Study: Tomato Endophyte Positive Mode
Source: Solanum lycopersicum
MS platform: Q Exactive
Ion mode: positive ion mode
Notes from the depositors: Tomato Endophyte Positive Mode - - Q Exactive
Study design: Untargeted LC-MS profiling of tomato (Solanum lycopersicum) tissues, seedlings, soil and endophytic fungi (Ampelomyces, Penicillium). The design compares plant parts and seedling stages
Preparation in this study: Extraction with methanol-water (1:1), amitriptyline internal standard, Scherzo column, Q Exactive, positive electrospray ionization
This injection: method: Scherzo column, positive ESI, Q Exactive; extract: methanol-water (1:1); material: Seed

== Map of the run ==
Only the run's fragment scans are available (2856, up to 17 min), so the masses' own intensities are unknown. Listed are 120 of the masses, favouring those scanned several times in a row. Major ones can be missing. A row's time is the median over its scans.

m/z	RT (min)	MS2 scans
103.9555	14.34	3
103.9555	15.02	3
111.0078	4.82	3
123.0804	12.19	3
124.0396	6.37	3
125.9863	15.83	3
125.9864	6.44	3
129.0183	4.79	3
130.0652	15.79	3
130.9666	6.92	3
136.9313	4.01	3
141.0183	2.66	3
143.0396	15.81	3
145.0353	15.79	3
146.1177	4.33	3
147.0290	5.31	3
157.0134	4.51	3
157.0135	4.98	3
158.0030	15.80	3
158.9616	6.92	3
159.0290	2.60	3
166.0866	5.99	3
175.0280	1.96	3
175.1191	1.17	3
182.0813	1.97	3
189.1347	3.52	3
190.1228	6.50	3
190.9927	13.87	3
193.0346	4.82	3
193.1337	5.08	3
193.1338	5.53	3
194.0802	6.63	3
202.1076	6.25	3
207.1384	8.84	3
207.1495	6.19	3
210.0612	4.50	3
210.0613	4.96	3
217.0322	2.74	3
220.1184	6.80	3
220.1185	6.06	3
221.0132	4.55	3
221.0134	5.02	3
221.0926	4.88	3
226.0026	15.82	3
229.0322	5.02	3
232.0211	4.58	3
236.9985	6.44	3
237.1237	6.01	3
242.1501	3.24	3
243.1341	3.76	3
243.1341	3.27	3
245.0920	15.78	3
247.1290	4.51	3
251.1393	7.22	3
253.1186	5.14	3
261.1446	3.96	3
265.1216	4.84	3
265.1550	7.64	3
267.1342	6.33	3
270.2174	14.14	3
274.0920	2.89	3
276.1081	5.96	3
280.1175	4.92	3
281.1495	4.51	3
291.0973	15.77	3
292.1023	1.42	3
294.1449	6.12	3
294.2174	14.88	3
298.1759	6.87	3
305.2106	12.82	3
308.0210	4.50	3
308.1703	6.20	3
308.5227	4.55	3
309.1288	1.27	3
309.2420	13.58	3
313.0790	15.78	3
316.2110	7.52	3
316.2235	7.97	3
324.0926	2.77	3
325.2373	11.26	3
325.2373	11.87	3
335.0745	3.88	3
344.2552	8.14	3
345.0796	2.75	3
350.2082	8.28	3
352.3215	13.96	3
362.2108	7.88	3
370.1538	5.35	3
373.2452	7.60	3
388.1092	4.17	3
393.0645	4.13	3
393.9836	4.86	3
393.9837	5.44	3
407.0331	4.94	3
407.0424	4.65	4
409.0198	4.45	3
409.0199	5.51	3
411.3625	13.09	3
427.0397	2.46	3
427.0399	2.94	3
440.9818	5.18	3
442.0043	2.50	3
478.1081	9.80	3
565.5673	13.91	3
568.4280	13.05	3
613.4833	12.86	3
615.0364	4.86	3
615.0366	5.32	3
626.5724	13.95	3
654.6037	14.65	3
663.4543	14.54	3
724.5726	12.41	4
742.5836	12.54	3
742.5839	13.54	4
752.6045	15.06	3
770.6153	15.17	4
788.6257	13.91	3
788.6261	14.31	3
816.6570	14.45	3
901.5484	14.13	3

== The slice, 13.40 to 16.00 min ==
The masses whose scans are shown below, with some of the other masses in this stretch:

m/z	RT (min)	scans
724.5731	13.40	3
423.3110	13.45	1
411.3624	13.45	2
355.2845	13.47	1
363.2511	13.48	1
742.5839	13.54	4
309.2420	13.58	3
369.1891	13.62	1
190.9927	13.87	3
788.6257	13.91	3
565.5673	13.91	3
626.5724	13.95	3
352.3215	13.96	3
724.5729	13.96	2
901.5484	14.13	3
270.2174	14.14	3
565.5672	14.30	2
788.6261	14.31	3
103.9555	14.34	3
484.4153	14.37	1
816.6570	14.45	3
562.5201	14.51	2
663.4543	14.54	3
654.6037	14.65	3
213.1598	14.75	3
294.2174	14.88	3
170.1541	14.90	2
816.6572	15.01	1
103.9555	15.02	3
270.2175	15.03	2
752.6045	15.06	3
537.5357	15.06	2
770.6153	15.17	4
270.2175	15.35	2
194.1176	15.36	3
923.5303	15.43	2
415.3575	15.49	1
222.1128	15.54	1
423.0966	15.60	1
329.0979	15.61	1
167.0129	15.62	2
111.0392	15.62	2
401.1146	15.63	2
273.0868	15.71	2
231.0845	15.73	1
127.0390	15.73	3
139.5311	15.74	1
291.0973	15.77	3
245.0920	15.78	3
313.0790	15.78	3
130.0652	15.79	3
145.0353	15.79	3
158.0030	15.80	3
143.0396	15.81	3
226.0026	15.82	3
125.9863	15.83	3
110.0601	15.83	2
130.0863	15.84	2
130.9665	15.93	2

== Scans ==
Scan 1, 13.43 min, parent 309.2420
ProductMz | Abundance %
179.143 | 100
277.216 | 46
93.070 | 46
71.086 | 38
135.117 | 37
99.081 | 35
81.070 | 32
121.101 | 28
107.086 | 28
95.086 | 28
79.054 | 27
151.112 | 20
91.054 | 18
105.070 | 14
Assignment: Tentatively the lipid FA 18:3;O methyl ester (C19H32O3, [M+H]+). Estimated probability 0.65.
Peak assignments:
- 277.216: C18H29O2+ (CH4O lost)
- 179.143: C12H19O+ (C7H14O2 lost)
- 151.112: C10H15O+ (C9H18O2 lost)
- 135.117: C10H15+ (C9H18O3 lost)
- 121.101: C9H13+ (C10H20O3 lost)
- 107.086: C8H11+
- 105.070: C8H9+
- 99.081: C6H11O+
- 95.086: C7H11+
- 93.070: C7H9+
- 91.054: C7H7+
- 81.070: C6H9+
- 79.054: C6H7+
- 71.086: C5H11+

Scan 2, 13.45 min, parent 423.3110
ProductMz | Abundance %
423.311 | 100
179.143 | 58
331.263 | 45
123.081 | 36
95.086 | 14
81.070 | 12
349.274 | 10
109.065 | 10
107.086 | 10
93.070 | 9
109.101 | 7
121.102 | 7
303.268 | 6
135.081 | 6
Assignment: Composition C25H43O5+; not identified further. Estimated probability 0.97.
Peak assignments:
- 423.311: precursor
- 349.274: C22H37O3+ (C3H6O2 lost)
- 331.263: C22H35O2+ (C3H8O3 lost)
- 303.268: C21H35O+ (C4H8O4 lost)
- 179.143: C12H19O+
- 135.081: C9H11O+
- 123.081: C8H11O+
- 121.102: C9H13+
- 109.101: C8H13+
- 109.065: C7H9O+
- 107.086: C8H11+
- 95.086: C7H11+
- 93.070: C7H9+
- 81.070: C6H9+

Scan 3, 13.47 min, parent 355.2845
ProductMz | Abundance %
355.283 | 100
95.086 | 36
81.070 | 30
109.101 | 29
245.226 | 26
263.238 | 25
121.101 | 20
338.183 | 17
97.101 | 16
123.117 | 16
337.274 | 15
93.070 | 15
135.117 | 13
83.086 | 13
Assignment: Ion C21H39O4+, likely [M+H]+ of C21H38O4; structure open. Estimated probability 0.92.
Peak assignments:
- 355.283: precursor
- 337.274: C21H37O3+ (H2O lost)
- 263.238: C18H31O+ (C3H8O3 lost)
- 245.226: C18H29+
- 135.117: C10H15+
- 123.117: C9H15+
- 121.101: C9H13+
- 109.101: C8H13+
- 97.101: C7H13+
- 95.086: C7H11+
- 93.070: C7H9+
- 83.086: C6H11+
- 81.070: C6H9+

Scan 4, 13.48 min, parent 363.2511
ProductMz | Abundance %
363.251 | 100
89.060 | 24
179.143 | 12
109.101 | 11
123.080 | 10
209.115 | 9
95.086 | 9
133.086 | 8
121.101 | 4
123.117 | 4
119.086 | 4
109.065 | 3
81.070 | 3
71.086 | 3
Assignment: Ion formula probably C20H36NaO4+. Estimated probability 0.59.
Peak assignments:
- 363.251: precursor
- 209.115: C10H18NaO3+ (C10H18O lost)
- 179.143: C12H19O+ (C8H17NaO3 lost)
- 123.117: C9H15+
- 123.080: C8H11O+
- 121.101: C9H13+
- 119.086: C9H11+
- 109.101: C8H13+
- 109.065: C7H9O+
- 95.086: C7H11+
- 81.070: C6H9+
- 71.086: C5H11+

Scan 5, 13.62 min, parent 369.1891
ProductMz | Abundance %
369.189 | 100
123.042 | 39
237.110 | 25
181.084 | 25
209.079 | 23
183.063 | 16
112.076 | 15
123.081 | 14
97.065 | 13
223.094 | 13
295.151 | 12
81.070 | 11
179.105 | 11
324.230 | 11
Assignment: Small ions: 123.081 C8H11O+, 97.065 C6H9O+, 81.070 C6H9+. No confident formula. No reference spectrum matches.

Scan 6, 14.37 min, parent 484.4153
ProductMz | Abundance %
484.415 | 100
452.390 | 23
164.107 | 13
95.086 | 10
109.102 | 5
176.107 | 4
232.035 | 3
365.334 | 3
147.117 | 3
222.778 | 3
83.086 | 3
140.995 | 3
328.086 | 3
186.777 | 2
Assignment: Ion formula probably C32H54NO2+. Estimated probability 0.67.
Structure candidates for C32H53NO2 [M+H]+, most likely first:
- 0.13 CCCCCCCCCCCCCCC(C(=O)CN)c1ccc(C23CCC(OC)(CC2)CC3)cc1
- 0.03 CCC1C(OC(C)=O)C2C3CCC(C(C)CCCCCC#N)C3(C)CCC2C2(C)CCC(C)CC12
- 0.84 not listed
Peak assignments:
- 484.415: precursor
- 452.390: C31H50NO+ (CH4O lost)
- 176.107: C11H14NO+
- 164.107: C10H14NO+
- 147.117: C11H15+
- 109.102: C8H13+
- 95.086: C7H11+
- 83.086: C6H11+

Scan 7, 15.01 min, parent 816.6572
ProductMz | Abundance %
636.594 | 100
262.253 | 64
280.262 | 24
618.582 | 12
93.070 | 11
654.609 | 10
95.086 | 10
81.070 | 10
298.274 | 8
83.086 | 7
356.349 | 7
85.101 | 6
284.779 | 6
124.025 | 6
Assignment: Tentatively the lipid HexCer 40:1;O4 (C46H89NO10, [M+H]+). Estimated probability 0.66.
Peak assignments:
- 636.594: C40H78NO4+ (C6H12O6 lost)
- 618.582: C40H76NO3+ (C6H14O7 lost)
- 298.274: C18H36NO2+
- 262.253: C18H32N+
- 124.025: C2H6NO5+
- 95.086: C7H11+
- 93.070: C7H9+
- 85.101: C6H13+
- 83.086: C6H11+
- 81.070: C6H9+

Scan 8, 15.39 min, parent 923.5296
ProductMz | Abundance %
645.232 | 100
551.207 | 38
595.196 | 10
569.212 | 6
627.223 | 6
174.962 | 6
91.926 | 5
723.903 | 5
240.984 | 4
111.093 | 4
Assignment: Ion formula probably C55H72N4NaO7+. A better scan would help confirm this. Estimated probability 0.70.
Peak assignments:
- 645.232: C35H34N4NaO7+
- 627.223: C35H32N4NaO6+
- 595.196: C34H28N4NaO5+

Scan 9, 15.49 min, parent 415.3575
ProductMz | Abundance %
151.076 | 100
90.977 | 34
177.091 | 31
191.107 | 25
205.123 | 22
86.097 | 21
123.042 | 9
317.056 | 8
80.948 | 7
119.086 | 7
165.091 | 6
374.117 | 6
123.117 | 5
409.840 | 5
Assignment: Small ions: 123.117 C9H15+, 119.086 C9H11+, 86.097 C5H12N+. Possible markers: 86.097 (leucine or isoleucine immonium). No confident formula. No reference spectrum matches.

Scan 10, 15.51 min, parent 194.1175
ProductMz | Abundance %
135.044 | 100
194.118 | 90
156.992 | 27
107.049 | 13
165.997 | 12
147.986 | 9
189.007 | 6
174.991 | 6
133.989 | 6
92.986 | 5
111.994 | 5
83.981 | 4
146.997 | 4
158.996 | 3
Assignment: Composition C11H16NO2+; not identified further. Estimated probability 0.99.
Peak assignments:
- 194.118: precursor
- 135.044: C8H7O2+ (C3H9N lost)
- 107.049: C7H7O+ (C4H9NO lost)

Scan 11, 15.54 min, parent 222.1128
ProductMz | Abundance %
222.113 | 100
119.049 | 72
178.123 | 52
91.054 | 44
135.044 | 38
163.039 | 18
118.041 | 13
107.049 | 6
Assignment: Composition C12H16NO3+; not identified further. Estimated probability 1.00.
Peak assignments:
- 222.113: precursor
- 178.123: C11H16NO+ (CO2 lost)
- 163.039: C9H7O3+ (C3H9N lost)
- 135.044: C8H7O2+ (C4H9NO lost)
- 119.049: C8H7O+ (C4H9NO2 lost)
- 118.041: C8H6O+•
- 107.049: C7H7O+ (C5H9NO2 lost)
- 91.054: C7H7+ (C5H9NO3 lost)

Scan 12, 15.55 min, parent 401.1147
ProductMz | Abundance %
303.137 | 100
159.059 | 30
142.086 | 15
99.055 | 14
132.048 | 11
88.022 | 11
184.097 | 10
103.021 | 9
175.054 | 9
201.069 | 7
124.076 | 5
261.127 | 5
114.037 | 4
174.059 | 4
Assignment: [M+H]+ of C13H25N2O8PS; a weak lead is S-acetylphosphopantotheine, CC(=O)SCCNC(=O)CCNC(=O)C(O)C(C)(C)COP(=O)(O)O or something close to it. Estimated probability 0.53. Class: Carboxylic acids and derivatives.
Structure candidates for C13H25N2O8PS [M+H]+, most likely first:
- 0.41 S-acetylphosphopantotheine, CC(=O)SCCNC(=O)CCNC(=O)C(O)C(C)(C)COP(=O)(O)O
- 0.59 not listed
Peak assignments:
- 303.137: C13H23N2O4S+ (H3PO4 lost)
- 201.069: C8H13N2O2S+
- 184.097: C9H14NO3+
- 175.054: C6H11N2O2S+
- 174.059: C7H12NO2S+
- 159.059: C6H11N2OS+
- 142.086: C7H12NO2+
- 132.048: C5H10NOS+
- 124.076: C7H10NO+
- 114.037: C5H8NS+
- 103.021: C4H7OS+
- 99.055: C4H7N2O+
- 88.022: C3H6NS+

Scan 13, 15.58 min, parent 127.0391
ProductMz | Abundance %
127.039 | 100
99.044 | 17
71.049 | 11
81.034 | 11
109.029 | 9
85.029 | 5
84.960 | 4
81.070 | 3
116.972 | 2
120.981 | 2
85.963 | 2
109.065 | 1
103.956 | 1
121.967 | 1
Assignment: Composition C6H7O3+; not identified further. Estimated probability 1.00.
Peak assignments:
- 127.039: precursor
- 109.029: C6H5O2+ (H2O lost)
- 99.044: C5H7O2+ (CO lost)
- 85.029: C4H5O2+ (C2H2O lost)
- 81.034: C5H5O+ (CH2O2 lost)
- 71.049: C4H7O+ (C2O2 lost)

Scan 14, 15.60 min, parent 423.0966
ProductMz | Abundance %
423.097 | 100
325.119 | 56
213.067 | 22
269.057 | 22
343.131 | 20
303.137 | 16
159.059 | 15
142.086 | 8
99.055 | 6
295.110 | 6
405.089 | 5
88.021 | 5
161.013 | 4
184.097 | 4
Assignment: Appears at about the same time as scan 12, and the two masses fit one molecule, C13H25N2O8PS, as [M+H]+ there and [M+Na]+ here. Tentatively S-acetylphosphopantotheine, CC(=O)SCCNC(=O)CCNC(=O)C(O)C(C)(C)COP(=O)(O)O (C13H25N2O8PS, [M+Na]+). Estimated probability 0.70.
Structure candidates for C13H25N2O8PS [M+Na]+, most likely first:
- 0.70 S-acetylphosphopantotheine, CC(=O)SCCNC(=O)CCNC(=O)C(O)C(C)(C)COP(=O)(O)O
- 0.30 not listed
Peak assignments:
- 423.097: precursor
- 343.131: C13H24N2NaO5S+ (HPO3 lost)
- 325.119: C13H22N2NaO4S+ (H3PO4 lost)
- 184.097: C9H14NO3+
- 159.059: C6H11N2OS+
- 142.086: C7H12NO2+
- 99.055: C4H7N2O+
- 88.021: C3H6NS+

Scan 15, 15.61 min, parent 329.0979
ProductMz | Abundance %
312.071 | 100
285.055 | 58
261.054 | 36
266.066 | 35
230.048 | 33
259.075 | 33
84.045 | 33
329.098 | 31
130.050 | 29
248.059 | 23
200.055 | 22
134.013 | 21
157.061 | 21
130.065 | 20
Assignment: Ion formula probably C13H17N2O8+. Estimated probability 0.71.
Peak assignments:
- 329.098: precursor
- 312.071: C13H14NO8+ (NH3 lost)
- 266.066: C12H12NO6+ (CH5NO2 lost)
- 200.055: C8H10NO5+ (C5H7NO3 lost)
- 157.061: C6H9N2O3+ (C7H8O5 lost)
- 130.065: C9H8N+ (C4H9NO8 lost)
- 130.050: C5H8NO3+ (C8H9NO5 lost)
- 84.045: C4H6NO+

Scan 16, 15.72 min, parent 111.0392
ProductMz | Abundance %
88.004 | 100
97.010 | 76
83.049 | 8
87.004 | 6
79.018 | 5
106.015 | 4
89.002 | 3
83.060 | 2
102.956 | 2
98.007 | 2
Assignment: No confident formula. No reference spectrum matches.

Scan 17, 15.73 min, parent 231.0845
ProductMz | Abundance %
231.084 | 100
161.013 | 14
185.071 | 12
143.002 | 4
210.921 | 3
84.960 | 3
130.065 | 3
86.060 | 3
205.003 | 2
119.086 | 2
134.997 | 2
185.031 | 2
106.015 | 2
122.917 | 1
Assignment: Likely inorganic or metal-containing ion. A better scan would help confirm this. Estimated probability 0.78.

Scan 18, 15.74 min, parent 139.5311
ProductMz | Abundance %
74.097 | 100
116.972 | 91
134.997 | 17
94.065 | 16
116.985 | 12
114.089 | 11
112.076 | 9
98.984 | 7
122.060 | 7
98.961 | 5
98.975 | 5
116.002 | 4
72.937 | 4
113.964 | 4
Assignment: No confident formula. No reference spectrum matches.

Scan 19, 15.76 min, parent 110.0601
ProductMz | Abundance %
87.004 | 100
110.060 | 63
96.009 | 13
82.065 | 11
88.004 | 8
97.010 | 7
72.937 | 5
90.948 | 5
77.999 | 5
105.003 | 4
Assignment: Composition C6H8NO+; not identified further. A better scan would help confirm this. Much of the strong signal is not assigned to this ion.

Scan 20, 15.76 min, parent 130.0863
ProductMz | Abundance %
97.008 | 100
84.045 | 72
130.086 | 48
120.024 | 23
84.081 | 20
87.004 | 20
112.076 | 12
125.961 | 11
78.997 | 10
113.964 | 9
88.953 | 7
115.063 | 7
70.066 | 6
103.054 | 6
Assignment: Composition C6H12NO2+; not identified further. A better scan would help confirm this.

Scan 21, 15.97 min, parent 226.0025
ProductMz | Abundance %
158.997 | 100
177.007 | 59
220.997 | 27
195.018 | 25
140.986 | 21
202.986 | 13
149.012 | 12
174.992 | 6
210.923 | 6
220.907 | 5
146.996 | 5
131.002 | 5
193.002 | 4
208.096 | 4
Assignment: Likely metal adduct ion. Estimated probability 0.77.

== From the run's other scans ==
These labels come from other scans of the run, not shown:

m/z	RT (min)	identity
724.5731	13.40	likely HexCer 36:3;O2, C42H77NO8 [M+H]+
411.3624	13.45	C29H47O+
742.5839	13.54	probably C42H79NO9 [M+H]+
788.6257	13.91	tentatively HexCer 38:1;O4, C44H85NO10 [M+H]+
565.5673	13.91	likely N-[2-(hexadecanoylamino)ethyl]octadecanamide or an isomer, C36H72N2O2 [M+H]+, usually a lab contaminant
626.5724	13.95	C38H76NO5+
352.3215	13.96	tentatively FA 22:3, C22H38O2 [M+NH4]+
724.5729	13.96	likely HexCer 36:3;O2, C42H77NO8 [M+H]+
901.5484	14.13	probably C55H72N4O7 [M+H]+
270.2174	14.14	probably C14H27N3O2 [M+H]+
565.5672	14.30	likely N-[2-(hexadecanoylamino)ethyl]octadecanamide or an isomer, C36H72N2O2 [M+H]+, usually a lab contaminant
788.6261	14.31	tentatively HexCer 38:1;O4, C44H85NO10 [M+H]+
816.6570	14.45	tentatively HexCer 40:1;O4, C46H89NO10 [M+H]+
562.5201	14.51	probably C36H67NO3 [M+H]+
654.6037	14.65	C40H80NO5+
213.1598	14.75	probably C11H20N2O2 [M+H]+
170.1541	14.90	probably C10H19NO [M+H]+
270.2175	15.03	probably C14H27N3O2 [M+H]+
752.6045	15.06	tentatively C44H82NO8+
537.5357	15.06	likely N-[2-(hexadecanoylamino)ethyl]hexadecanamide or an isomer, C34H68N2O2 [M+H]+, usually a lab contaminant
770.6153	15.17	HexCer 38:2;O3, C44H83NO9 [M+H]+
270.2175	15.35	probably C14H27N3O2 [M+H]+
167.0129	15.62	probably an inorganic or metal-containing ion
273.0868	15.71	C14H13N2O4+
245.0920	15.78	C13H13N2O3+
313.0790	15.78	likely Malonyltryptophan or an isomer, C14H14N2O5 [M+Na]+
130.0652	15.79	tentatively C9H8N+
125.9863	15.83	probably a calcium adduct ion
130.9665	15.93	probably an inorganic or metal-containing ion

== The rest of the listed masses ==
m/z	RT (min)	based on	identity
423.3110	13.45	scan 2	C25H43O5+
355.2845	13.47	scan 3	probably C21H38O4 [M+H]+
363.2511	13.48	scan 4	tentatively C20H36NaO4+
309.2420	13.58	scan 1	tentatively FA 18:3;O methyl ester, C19H32O3 [M+H]+
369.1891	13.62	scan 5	unlabelled
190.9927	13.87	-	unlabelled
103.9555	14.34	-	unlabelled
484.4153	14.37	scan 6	tentatively C32H54NO2+
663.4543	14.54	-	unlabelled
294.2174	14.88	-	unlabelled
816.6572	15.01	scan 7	tentatively HexCer 40:1;O4, C46H89NO10 [M+H]+
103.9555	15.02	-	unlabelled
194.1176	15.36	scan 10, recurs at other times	C11H16NO2+ (perhaps background, or a peak's tail)
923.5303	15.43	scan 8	tentatively C55H72N4NaO7+
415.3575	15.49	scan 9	unlabelled
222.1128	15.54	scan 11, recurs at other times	C12H16NO3+ (perhaps background, or a peak's tail)
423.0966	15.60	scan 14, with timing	probably [M+Na]+ of the molecule that gives 401.1146 (tentatively S-acetylphosphopantotheine or an isomer)
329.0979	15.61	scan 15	tentatively C13H17N2O8+
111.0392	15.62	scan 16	unlabelled
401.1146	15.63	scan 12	tentatively S-acetylphosphopantotheine or an isomer, C13H25N2O8PS [M+H]+
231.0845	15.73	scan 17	probably an inorganic or metal-containing ion
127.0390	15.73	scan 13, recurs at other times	C6H7O3+ (perhaps background, or a peak's tail)
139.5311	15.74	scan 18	unlabelled
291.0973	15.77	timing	probably [M+H]+ of the molecule that gives 313.0790 (likely Malonyltryptophan or an isomer)
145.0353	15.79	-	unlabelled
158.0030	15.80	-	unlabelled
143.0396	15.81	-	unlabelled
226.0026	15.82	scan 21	probably a metal adduct ion
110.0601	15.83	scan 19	probably C6H8NO+ (the spectrum may be mixed)
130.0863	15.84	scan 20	probably C6H12NO2+

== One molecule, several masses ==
- At 15.63 min, 2 masses probably come from one molecule, tentatively S-acetylphosphopantotheine or an isomer (C13H25N2O8PS): 401.1146 [M+H]+ and 423.0966 [M+Na]+.
- At 15.78 min, 2 masses probably come from one molecule, likely Malonyltryptophan or an isomer (C14H14N2O5): 313.0790 [M+Na]+ and 291.0973 [M+H]+.